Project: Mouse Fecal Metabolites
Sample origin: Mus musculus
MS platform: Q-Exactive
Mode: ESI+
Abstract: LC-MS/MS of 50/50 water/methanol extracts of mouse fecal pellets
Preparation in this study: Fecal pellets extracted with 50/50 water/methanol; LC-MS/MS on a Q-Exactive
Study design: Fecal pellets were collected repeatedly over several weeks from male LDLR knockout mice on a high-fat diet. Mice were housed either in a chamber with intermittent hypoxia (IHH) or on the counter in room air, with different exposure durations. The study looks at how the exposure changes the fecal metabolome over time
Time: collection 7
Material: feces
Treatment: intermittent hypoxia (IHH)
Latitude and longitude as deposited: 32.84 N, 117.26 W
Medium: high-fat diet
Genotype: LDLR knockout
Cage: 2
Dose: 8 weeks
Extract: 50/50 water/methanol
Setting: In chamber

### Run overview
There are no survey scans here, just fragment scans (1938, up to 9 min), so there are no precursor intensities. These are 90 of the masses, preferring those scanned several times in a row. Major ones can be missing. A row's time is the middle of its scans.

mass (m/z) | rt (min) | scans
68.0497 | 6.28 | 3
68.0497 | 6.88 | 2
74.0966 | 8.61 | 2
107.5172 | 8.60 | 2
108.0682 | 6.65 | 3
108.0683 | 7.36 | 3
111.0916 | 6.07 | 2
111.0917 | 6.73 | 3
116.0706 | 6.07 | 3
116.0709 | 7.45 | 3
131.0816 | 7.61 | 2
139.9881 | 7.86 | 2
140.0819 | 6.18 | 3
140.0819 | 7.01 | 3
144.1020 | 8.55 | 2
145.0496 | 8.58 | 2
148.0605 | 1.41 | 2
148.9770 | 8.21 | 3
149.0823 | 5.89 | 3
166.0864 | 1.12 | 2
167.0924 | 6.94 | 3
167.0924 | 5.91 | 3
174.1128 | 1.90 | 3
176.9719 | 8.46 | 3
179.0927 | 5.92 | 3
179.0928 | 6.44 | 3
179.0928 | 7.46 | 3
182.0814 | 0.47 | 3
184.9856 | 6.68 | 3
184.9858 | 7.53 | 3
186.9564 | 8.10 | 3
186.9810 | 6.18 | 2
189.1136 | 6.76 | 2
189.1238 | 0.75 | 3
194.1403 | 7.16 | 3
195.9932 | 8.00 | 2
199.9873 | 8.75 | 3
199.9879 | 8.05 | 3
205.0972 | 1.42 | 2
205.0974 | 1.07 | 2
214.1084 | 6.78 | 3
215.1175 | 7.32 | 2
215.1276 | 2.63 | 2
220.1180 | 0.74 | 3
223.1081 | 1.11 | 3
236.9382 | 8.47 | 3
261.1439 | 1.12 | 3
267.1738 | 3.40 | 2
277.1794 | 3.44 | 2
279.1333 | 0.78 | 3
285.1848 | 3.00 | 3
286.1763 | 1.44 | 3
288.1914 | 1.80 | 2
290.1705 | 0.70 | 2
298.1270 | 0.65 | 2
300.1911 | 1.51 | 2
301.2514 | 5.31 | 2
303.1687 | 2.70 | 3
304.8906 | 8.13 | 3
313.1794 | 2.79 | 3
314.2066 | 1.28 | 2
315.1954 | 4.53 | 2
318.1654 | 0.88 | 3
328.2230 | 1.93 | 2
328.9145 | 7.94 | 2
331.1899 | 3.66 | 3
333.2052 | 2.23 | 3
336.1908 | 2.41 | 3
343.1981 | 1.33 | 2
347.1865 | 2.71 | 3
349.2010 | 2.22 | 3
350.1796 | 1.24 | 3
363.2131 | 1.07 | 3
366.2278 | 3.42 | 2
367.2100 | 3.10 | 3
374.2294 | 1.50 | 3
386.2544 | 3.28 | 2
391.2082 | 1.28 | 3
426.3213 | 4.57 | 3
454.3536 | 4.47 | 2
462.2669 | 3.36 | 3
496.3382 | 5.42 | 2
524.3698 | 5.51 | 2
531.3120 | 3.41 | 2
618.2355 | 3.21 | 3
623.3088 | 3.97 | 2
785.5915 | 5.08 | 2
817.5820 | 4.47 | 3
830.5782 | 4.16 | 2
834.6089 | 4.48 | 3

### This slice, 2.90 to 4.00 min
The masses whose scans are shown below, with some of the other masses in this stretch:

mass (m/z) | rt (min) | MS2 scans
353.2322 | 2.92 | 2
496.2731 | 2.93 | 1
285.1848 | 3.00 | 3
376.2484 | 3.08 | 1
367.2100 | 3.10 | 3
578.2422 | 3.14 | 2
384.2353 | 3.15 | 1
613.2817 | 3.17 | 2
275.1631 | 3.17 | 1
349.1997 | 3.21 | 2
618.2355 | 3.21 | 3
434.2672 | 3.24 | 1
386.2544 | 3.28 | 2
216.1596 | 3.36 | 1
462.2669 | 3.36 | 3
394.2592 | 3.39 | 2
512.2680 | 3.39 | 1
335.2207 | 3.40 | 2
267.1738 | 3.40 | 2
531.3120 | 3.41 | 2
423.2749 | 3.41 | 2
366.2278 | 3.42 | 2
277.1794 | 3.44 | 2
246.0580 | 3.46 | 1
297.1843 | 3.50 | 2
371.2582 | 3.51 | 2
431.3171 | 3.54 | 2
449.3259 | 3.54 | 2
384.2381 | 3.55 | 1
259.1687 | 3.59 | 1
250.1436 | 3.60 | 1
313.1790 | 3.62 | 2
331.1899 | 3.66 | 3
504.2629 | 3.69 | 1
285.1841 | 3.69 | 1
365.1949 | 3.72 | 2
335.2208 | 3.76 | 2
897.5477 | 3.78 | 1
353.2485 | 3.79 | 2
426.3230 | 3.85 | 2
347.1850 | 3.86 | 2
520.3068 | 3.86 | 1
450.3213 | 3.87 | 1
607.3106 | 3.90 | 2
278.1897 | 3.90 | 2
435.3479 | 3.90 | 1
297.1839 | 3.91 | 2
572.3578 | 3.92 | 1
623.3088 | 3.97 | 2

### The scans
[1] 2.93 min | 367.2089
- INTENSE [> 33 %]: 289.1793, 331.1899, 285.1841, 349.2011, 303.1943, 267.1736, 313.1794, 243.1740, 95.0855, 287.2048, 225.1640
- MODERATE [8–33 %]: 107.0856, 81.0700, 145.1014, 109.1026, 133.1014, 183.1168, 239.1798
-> Losses from the precursor: 2 H2O to 331.1899, CH2O2 + H2O to 303.1943. By mass alone: 145.1014 C11H13+, 133.1014 C10H13+, 107.0856 C8H11+, 95.0855 C7H11+, 81.0700 C6H9+.

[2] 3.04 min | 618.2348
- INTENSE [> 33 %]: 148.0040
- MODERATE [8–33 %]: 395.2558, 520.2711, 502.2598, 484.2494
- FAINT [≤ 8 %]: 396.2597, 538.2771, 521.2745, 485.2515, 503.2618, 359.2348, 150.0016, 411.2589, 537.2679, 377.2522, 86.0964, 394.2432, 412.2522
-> Tentatively 3-Sulfocholyltaurine, CC(CCC(=O)NCCS(=O)(=O)O)C1CCC2C3C(O)CC4CC(OS(=O)(=O)O)CCC4(C)C3CC(O)C12C or a related isomer (C26H45NO10S2, [M+Na]+). Class: Steroids and steroid derivatives.
Peaks: m/z 520.2711 C26H43NNaO6S+ (loss of H2O4S)
Possible structures for C26H45NO10S2 [M+Na]+ (probability): 3-Sulfocholyltaurine, CC(CCC(=O)NCCS(=O)(=O)O)C1CCC2C3C(O)CC4CC(OS(=O)(=O)O)CCC4(C)C3CC(O)C12C: 14%; CC(CCC(=O)NCCS(=O)(=O)O)C1CCC2C3C(OS(=O)(=O)O)CC4CC(O)CCC4(C)C3CC(O)C12C: 9%; CC(CCC(=O)NCCS(=O)(=O)O)C1CCC2C3C(OS(=O)(=O)O)C(O)C4CC(O)CCC4(C)C3CCC12C: 7%; none of these: 70%

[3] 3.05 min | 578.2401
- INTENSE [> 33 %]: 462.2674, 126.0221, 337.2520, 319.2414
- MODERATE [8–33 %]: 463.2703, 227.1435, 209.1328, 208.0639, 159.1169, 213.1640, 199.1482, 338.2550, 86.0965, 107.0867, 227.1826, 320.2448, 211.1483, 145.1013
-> Tentatively 3-Sulfocholyltaurine, CC(CCC(=O)NCCS(=O)(=O)O)C1CCC2C3C(O)CC4CC(OS(=O)(=O)O)CCC4(C)C3CC(O)C12C or a related isomer (C26H45NO10S2, [M+H-H2O]+).
Peaks: m/z 86.0965 C5H12N+; m/z 107.0867 C8H11+; m/z 126.0221 C2H8NO3S+; m/z 145.1013 C11H13+; m/z 159.1169 C12H15+; m/z 199.1482 C15H19+; m/z 208.0639 C7H14NO4S+; m/z 209.1328 C16H17+; m/z 211.1483 C16H19+; m/z 213.1640 C16H21+; m/z 227.1435 C16H19O+; m/z 227.1826 C14H27S+; m/z 319.2414 C24H31+; m/z 337.2520 C24H33O+; m/z 462.2674 C22H40NO9+
Possible structures (probability): 3-Sulfocholyltaurine, CC(CCC(=O)NCCS(=O)(=O)O)C1CCC2C3C(O)CC4CC(OS(=O)(=O)O)CCC4(C)C3CC(O)C12C as [M+H-H2O]+: 20%; CC(CCC(=O)NCCS(=O)(=O)O)C1CCC2C3C(OS(=O)(=O)O)CC4CC(O)CCC4(C)C3CC(O)C12C as [M+H-H2O]+: 7%; CC(CCC(=O)NCCS(=O)(=O)O)C1CCC2C3C(O)C=C4CC(OS(=O)(=O)O)CCC4(C)C3CCC12C as [M+H]+: 6%; none of these: 67%

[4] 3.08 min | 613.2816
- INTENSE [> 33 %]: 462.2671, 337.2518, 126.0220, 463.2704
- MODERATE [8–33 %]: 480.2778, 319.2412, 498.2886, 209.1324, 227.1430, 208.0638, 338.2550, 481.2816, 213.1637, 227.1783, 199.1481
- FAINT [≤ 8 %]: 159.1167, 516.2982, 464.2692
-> Tentatively 3-Sulfocholyltaurine, CC(CCC(=O)NCCS(=O)(=O)O)C1CCC2C3C(O)CC4CC(OS(=O)(=O)O)CCC4(C)C3CC(O)C12C or a related isomer (C26H45NO10S2, [M+NH4]+).
Peaks: m/z 126.0220 C2H8NO3S+; m/z 159.1167 C12H15+; m/z 199.1481 C15H19+; m/z 208.0638 C7H14NO4S+; m/z 213.1637 C16H21+; m/z 227.1430 C16H19O+; m/z 227.1783 C17H23+; m/z 462.2671 C22H40NO9+; m/z 480.2778 C22H42NO10+; m/z 498.2886 C23H48NO6S2+; m/z 516.2982 C26H46NO7S+ (loss of H3NO3S)
Possible structures for C26H45NO10S2 [M+NH4]+ (probability): 3-Sulfocholyltaurine, CC(CCC(=O)NCCS(=O)(=O)O)C1CCC2C3C(O)CC4CC(OS(=O)(=O)O)CCC4(C)C3CC(O)C12C: 28%; CC(CCC(=O)NCCS(=O)(=O)O)C1CCC2C3C(OS(=O)(=O)O)CC4CC(O)CCC4(C)C3CC(O)C12C: 14%; CC(CCC(=O)NCCS(=O)(=O)O)C1CCC2C3C(O)CC4CC(O)CCC4(C)C3CC(OS(=O)(=O)O)C12C (in silico): 3%; none of these: 55%

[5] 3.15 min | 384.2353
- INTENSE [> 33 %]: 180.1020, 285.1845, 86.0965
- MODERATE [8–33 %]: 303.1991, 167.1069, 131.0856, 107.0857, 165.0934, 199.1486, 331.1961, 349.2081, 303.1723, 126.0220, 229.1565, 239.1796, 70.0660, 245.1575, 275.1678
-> Composition C20H34NO6+; not identified further.
Peaks: m/z 107.0857 C8H11+; m/z 131.0856 C10H11+; m/z 167.1069 C10H15O2+; m/z 180.1020 C10H14NO2+; m/z 199.1486 C15H19+; m/z 239.1796 C18H23+; m/z 285.1845 C19H25O2+

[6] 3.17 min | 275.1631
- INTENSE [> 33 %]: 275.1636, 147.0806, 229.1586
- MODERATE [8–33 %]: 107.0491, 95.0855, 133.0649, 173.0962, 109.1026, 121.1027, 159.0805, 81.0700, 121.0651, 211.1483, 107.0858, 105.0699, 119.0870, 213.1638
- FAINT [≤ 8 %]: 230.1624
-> Composition C17H23O3+; not identified further.
Peaks: m/z 81.0700 C6H9+; m/z 95.0855 C7H11+; m/z 105.0699 C8H9+; m/z 107.0491 C7H7O+; m/z 107.0858 C8H11+; m/z 121.0651 C8H9O+; m/z 133.0649 C9H9O+; m/z 147.0806 C10H11O+; m/z 159.0805 C11H11O+; m/z 173.0962 C12H13O+; m/z 211.1483 C16H19+ (loss of CH2O2 + H2O); m/z 213.1638 C16H21+ (loss of CH2O3); m/z 229.1586 C16H21O+ (loss of CH2O2); m/z 275.1636 precursor

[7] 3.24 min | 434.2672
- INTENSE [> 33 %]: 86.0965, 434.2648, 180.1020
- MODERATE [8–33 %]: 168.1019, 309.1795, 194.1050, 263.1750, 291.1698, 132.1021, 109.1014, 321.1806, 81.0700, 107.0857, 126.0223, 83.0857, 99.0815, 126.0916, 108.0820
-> Composition C23H36N3O5+; not identified further.
Peaks: m/z 81.0700 C6H9+; m/z 83.0857 C6H11+; m/z 86.0965 C5H12N+; m/z 99.0815 C6H11O+; m/z 107.0857 C8H11+; m/z 108.0820 C7H10N+; m/z 109.1014 C8H13+; m/z 126.0916 C7H12NO+; m/z 132.1021 C6H14NO2+; m/z 168.1019 C9H14NO2+; m/z 180.1020 C10H14NO2+; m/z 194.1050 C10H14N2O2+•; m/z 263.1750 C15H23N2O2+; m/z 291.1698 C16H23N2O3+; m/z 309.1795 C16H25N2O4+; m/z 321.1806 C17H25N2O4+; m/z 434.2648 precursor

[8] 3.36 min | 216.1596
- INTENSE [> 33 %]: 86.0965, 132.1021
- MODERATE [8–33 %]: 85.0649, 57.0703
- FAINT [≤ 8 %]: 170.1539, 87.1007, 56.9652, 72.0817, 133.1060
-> Ion C11H22NO3+, likely [M+H]+ of C11H21NO3; structure open.
Peaks: m/z 57.0703 C4H9+; m/z 85.0649 C5H9O+; m/z 86.0965 C5H12N+; m/z 132.1021 C6H14NO2+ (loss of C5H8O); m/z 170.1539 C10H20NO+ (loss of CH2O2)
Possible structures for C11H21NO3 [M+H]+ (probability): 4-methyl-2-(3-methylbutanoylamino)pentanoic acid, CC(C)CC(=O)NC(CC(C)C)C(=O)O (in silico): 5%; 4-methyl-2-(2-methylbutanoylamino)pentanoic acid, CCC(C)C(=O)NC(CC(C)C)C(=O)O: 5%; none of these: 90%

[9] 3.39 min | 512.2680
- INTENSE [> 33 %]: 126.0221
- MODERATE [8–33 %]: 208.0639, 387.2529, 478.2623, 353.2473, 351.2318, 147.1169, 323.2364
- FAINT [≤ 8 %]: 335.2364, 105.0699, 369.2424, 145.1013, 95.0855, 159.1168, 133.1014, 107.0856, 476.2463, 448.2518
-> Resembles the [M+H-H2O]+ spectrum of taurohyocholic acid (CC(CCC(=O)NCCS(=O)(=O)O)C1CCC2C3C(O)C(O)C4CC(O)CCC4(C)C3CCC12C, m/z 498.2884); the precursor differs by +O -H2. That gives C26H42NO7S+. The link is tentative.
Peaks: m/z 95.0855 C7H11+; m/z 105.0699 C8H9+; m/z 107.0856 C8H11+; m/z 126.0221 C2H8NO3S+; m/z 133.1014 C10H13+; m/z 145.1013 C11H13+; m/z 147.1169 C11H15+; m/z 159.1168 C12H15+; m/z 208.0639 C7H14NO4S+; m/z 351.2318 C24H31O2+

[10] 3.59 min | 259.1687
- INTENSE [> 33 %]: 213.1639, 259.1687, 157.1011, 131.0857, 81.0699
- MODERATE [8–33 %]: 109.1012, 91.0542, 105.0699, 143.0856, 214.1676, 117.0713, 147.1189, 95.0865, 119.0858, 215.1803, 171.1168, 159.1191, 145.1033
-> Composition C17H23O2+; not identified further.
Peaks: m/z 81.0699 C6H9+; m/z 91.0542 C7H7+; m/z 95.0865 C7H11+; m/z 105.0699 C8H9+; m/z 109.1012 C8H13+; m/z 119.0858 C9H11+; m/z 131.0857 C10H11+; m/z 143.0856 C11H11+; m/z 157.1011 C12H13+; m/z 171.1168 C13H15+ (loss of C4H8O2); m/z 213.1639 C16H21+ (loss of CH2O2); m/z 215.1803 C16H23+ (loss of CO2); m/z 259.1687 precursor
Possible structures for C17H22O2 [M+H]+ (probability): CC1(C(=O)O)CCCC2(C)c3ccccc3CCC12: 14%; none of these: 86%

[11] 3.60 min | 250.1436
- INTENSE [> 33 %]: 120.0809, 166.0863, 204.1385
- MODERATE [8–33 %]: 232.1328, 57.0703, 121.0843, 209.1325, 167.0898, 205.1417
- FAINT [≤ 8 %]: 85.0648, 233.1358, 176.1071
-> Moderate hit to 2-pentanamido-3-phenylpropanoic acid, CCCCC(=O)NC(Cc1ccccc1)C(=O)O; C14H19NO3 as [M+H]+. The formula is firmer than the structure.
Peaks: m/z 57.0703 C4H9+; m/z 85.0648 C5H9O+; m/z 120.0809 C8H10N+; m/z 166.0863 C9H12NO2+ (loss of C5H8O); m/z 204.1385 C13H18NO+ (loss of CH2O2)

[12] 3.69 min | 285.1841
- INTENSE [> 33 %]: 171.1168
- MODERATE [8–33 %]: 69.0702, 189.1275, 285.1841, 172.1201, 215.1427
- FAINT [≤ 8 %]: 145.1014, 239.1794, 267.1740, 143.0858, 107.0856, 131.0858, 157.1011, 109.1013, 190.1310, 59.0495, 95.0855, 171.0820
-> Composition C19H25O2+; not identified further.
Peaks: m/z 69.0702 C5H9+; m/z 145.1014 C11H13+; m/z 171.1168 C13H15+; m/z 189.1275 C13H17O+ (loss of C6H8O); m/z 215.1427 C15H19O+ (loss of C4H6O); m/z 239.1794 C18H23+ (loss of CH2O2); m/z 267.1740 C19H23O+ (loss of H2O); m/z 285.1841 precursor

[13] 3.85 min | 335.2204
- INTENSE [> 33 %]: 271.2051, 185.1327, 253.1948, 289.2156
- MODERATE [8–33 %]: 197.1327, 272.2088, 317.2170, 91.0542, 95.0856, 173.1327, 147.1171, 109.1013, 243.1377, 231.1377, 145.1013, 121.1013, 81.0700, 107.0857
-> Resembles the [M+H]+ spectrum of 7beta,18-Dihydroxykaurenolide (C=C1CC23CC1CCC2C1(C)CCCC2(CO)C(=O)OC(C21)C3O, m/z 333.2060); the precursor differs by +H2. Formula C20H30O4, [M+H]+. Treat the relationship as a lead only.
Peaks: m/z 81.0700 C6H9+; m/z 91.0542 C7H7+; m/z 95.0856 C7H11+; m/z 107.0857 C8H11+; m/z 109.1013 C8H13+; m/z 121.1013 C9H13+; m/z 145.1013 C11H13+; m/z 147.1171 C11H15+; m/z 173.1327 C13H17+; m/z 185.1327 C14H17+; m/z 253.1948 C19H25+; m/z 271.2051 C19H27O+ (loss of CH2O2 + H2O); m/z 289.2156 C19H29O2+ (loss of CH2O2)

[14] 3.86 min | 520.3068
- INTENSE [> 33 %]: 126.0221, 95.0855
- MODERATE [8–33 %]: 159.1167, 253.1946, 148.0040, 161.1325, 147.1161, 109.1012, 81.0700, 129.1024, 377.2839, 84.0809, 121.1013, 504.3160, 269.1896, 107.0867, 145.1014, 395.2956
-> Formula only (level 4): ion C29H46NO5S+; adduct uncertain.
Peaks: m/z 81.0700 C6H9+; m/z 84.0809 C5H10N+; m/z 95.0855 C7H11+; m/z 109.1012 C8H13+; m/z 121.1013 C9H13+; m/z 126.0221 C2H8NO3S+; m/z 145.1014 C11H13+; m/z 147.1161 C11H15+; m/z 159.1167 C12H15+; m/z 161.1325 C12H17+; m/z 253.1946 C19H25+; m/z 269.1896 C19H25O+; m/z 377.2839 C27H37O+

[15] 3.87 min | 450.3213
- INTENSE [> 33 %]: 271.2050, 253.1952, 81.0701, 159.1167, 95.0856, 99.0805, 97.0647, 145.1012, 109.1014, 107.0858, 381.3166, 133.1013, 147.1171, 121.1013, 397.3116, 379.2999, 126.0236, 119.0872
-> Composition C26H44NO5+; not identified further.
Peaks: m/z 81.0701 C6H9+; m/z 95.0856 C7H11+; m/z 97.0647 C6H9O+; m/z 99.0805 C6H11O+; m/z 107.0858 C8H11+; m/z 109.1014 C8H13+; m/z 121.1013 C9H13+; m/z 133.1013 C10H13+; m/z 145.1012 C11H13+; m/z 147.1171 C11H15+; m/z 159.1167 C12H15+; m/z 271.2050 C19H27O+

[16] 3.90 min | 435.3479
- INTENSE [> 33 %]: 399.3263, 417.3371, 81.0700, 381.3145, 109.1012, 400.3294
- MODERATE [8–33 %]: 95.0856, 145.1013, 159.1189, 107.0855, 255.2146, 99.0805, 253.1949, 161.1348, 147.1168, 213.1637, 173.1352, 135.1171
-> Composition C27H47O4+; not identified further. Class: Steroids and steroid derivatives.
Peaks: m/z 81.0700 C6H9+; m/z 95.0856 C7H11+; m/z 99.0805 C6H11O+; m/z 107.0855 C8H11+; m/z 109.1012 C8H13+; m/z 135.1171 C10H15+; m/z 145.1013 C11H13+; m/z 147.1168 C11H15+; m/z 213.1637 C16H21+; m/z 381.3145 C27H41O+ (loss of 3 H2O); m/z 399.3263 C27H43O2+ (loss of 2 H2O); m/z 417.3371 C27H45O3+ (loss of H2O)

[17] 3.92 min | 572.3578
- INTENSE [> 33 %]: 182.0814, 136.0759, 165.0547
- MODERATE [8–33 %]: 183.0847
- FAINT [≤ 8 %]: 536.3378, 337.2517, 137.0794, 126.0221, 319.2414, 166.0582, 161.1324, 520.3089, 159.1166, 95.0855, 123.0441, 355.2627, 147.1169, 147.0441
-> Ion C33H50NO7+, likely [M+H]+ of C33H49NO7; structure open.
Peaks: m/z 136.0759 C8H10NO+; m/z 159.1166 C12H15+; m/z 161.1324 C12H17+; m/z 165.0547 C9H9O3+; m/z 182.0814 C9H12NO3+; m/z 319.2414 C24H31+; m/z 337.2517 C24H33O+; m/z 520.3089 C32H42NO5+; m/z 536.3378 C33H46NO5+ (loss of 2 H2O)

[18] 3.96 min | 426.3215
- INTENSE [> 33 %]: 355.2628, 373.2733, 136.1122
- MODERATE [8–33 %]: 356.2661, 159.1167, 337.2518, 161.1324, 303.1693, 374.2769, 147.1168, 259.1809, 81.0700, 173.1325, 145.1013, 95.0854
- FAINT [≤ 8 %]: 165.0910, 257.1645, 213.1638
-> Composition C24H44NO5+; not identified further.
Peaks: m/z 81.0700 C6H9+; m/z 95.0854 C7H11+; m/z 145.1013 C11H13+; m/z 147.1168 C11H15+; m/z 159.1167 C12H15+; m/z 161.1324 C12H17+; m/z 165.0910 C10H13O2+; m/z 173.1325 C13H17+; m/z 213.1638 C16H21+; m/z 337.2518 C24H33O+; m/z 355.2628 C24H35O2+; m/z 373.2733 C24H37O3+ (loss of 2 H2O + NH3)

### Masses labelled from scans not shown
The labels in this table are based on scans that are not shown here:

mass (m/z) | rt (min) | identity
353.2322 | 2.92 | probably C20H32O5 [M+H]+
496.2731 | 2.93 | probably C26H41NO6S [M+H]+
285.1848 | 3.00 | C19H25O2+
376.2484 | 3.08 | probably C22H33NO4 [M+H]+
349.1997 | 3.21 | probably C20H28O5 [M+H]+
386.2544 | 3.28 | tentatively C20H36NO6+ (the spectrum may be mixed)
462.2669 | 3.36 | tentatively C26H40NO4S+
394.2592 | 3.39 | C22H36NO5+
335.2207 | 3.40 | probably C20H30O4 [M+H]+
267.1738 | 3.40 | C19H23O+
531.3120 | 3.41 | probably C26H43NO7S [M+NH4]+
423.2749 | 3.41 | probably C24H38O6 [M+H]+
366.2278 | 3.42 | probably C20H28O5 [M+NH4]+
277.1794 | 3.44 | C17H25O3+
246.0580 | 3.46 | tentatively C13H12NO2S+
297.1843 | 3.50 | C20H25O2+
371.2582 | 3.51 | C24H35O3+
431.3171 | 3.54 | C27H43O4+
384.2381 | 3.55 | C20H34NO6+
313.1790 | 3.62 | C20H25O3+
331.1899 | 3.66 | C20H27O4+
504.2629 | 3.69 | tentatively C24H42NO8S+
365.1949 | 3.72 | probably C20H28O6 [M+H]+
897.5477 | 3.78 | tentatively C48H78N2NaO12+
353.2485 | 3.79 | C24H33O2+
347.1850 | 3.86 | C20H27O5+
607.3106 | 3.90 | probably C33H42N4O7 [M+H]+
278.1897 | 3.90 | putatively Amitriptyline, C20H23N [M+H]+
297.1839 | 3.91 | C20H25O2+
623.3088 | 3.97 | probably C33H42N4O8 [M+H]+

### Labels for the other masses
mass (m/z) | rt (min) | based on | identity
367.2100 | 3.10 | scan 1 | unknown
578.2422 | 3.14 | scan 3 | tentatively 3-Sulfocholyltaurine or an isomer, C26H45NO10S2 [M+H-H2O]+
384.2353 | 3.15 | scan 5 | C20H34NO6+
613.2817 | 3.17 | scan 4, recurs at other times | tentatively 3-Sulfocholyltaurine or an isomer, C26H45NO10S2 [M+NH4]+ (perhaps background, or a peak's tail)
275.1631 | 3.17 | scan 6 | C17H23O3+
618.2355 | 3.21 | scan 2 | tentatively 3-Sulfocholyltaurine or an isomer, C26H45NO10S2 [M+Na]+
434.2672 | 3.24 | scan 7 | C23H36N3O5+
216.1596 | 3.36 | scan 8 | probably C11H21NO3 [M+H]+
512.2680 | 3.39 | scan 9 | C26H42NO7S+
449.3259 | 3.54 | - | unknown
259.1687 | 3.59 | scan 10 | C17H23O2+
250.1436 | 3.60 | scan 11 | tentatively 2-pentanamido-3-phenylpropanoic acid or an isomer, C14H19NO3 [M+H]+
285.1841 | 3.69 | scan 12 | C19H25O2+
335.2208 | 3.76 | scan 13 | probably C20H30O4 [M+H]+
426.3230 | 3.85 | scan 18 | C24H44NO5+
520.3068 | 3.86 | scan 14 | C29H46NO5S+
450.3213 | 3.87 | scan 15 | C26H44NO5+
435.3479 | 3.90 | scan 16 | C27H47O4+
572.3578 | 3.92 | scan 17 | probably C33H49NO7 [M+H]+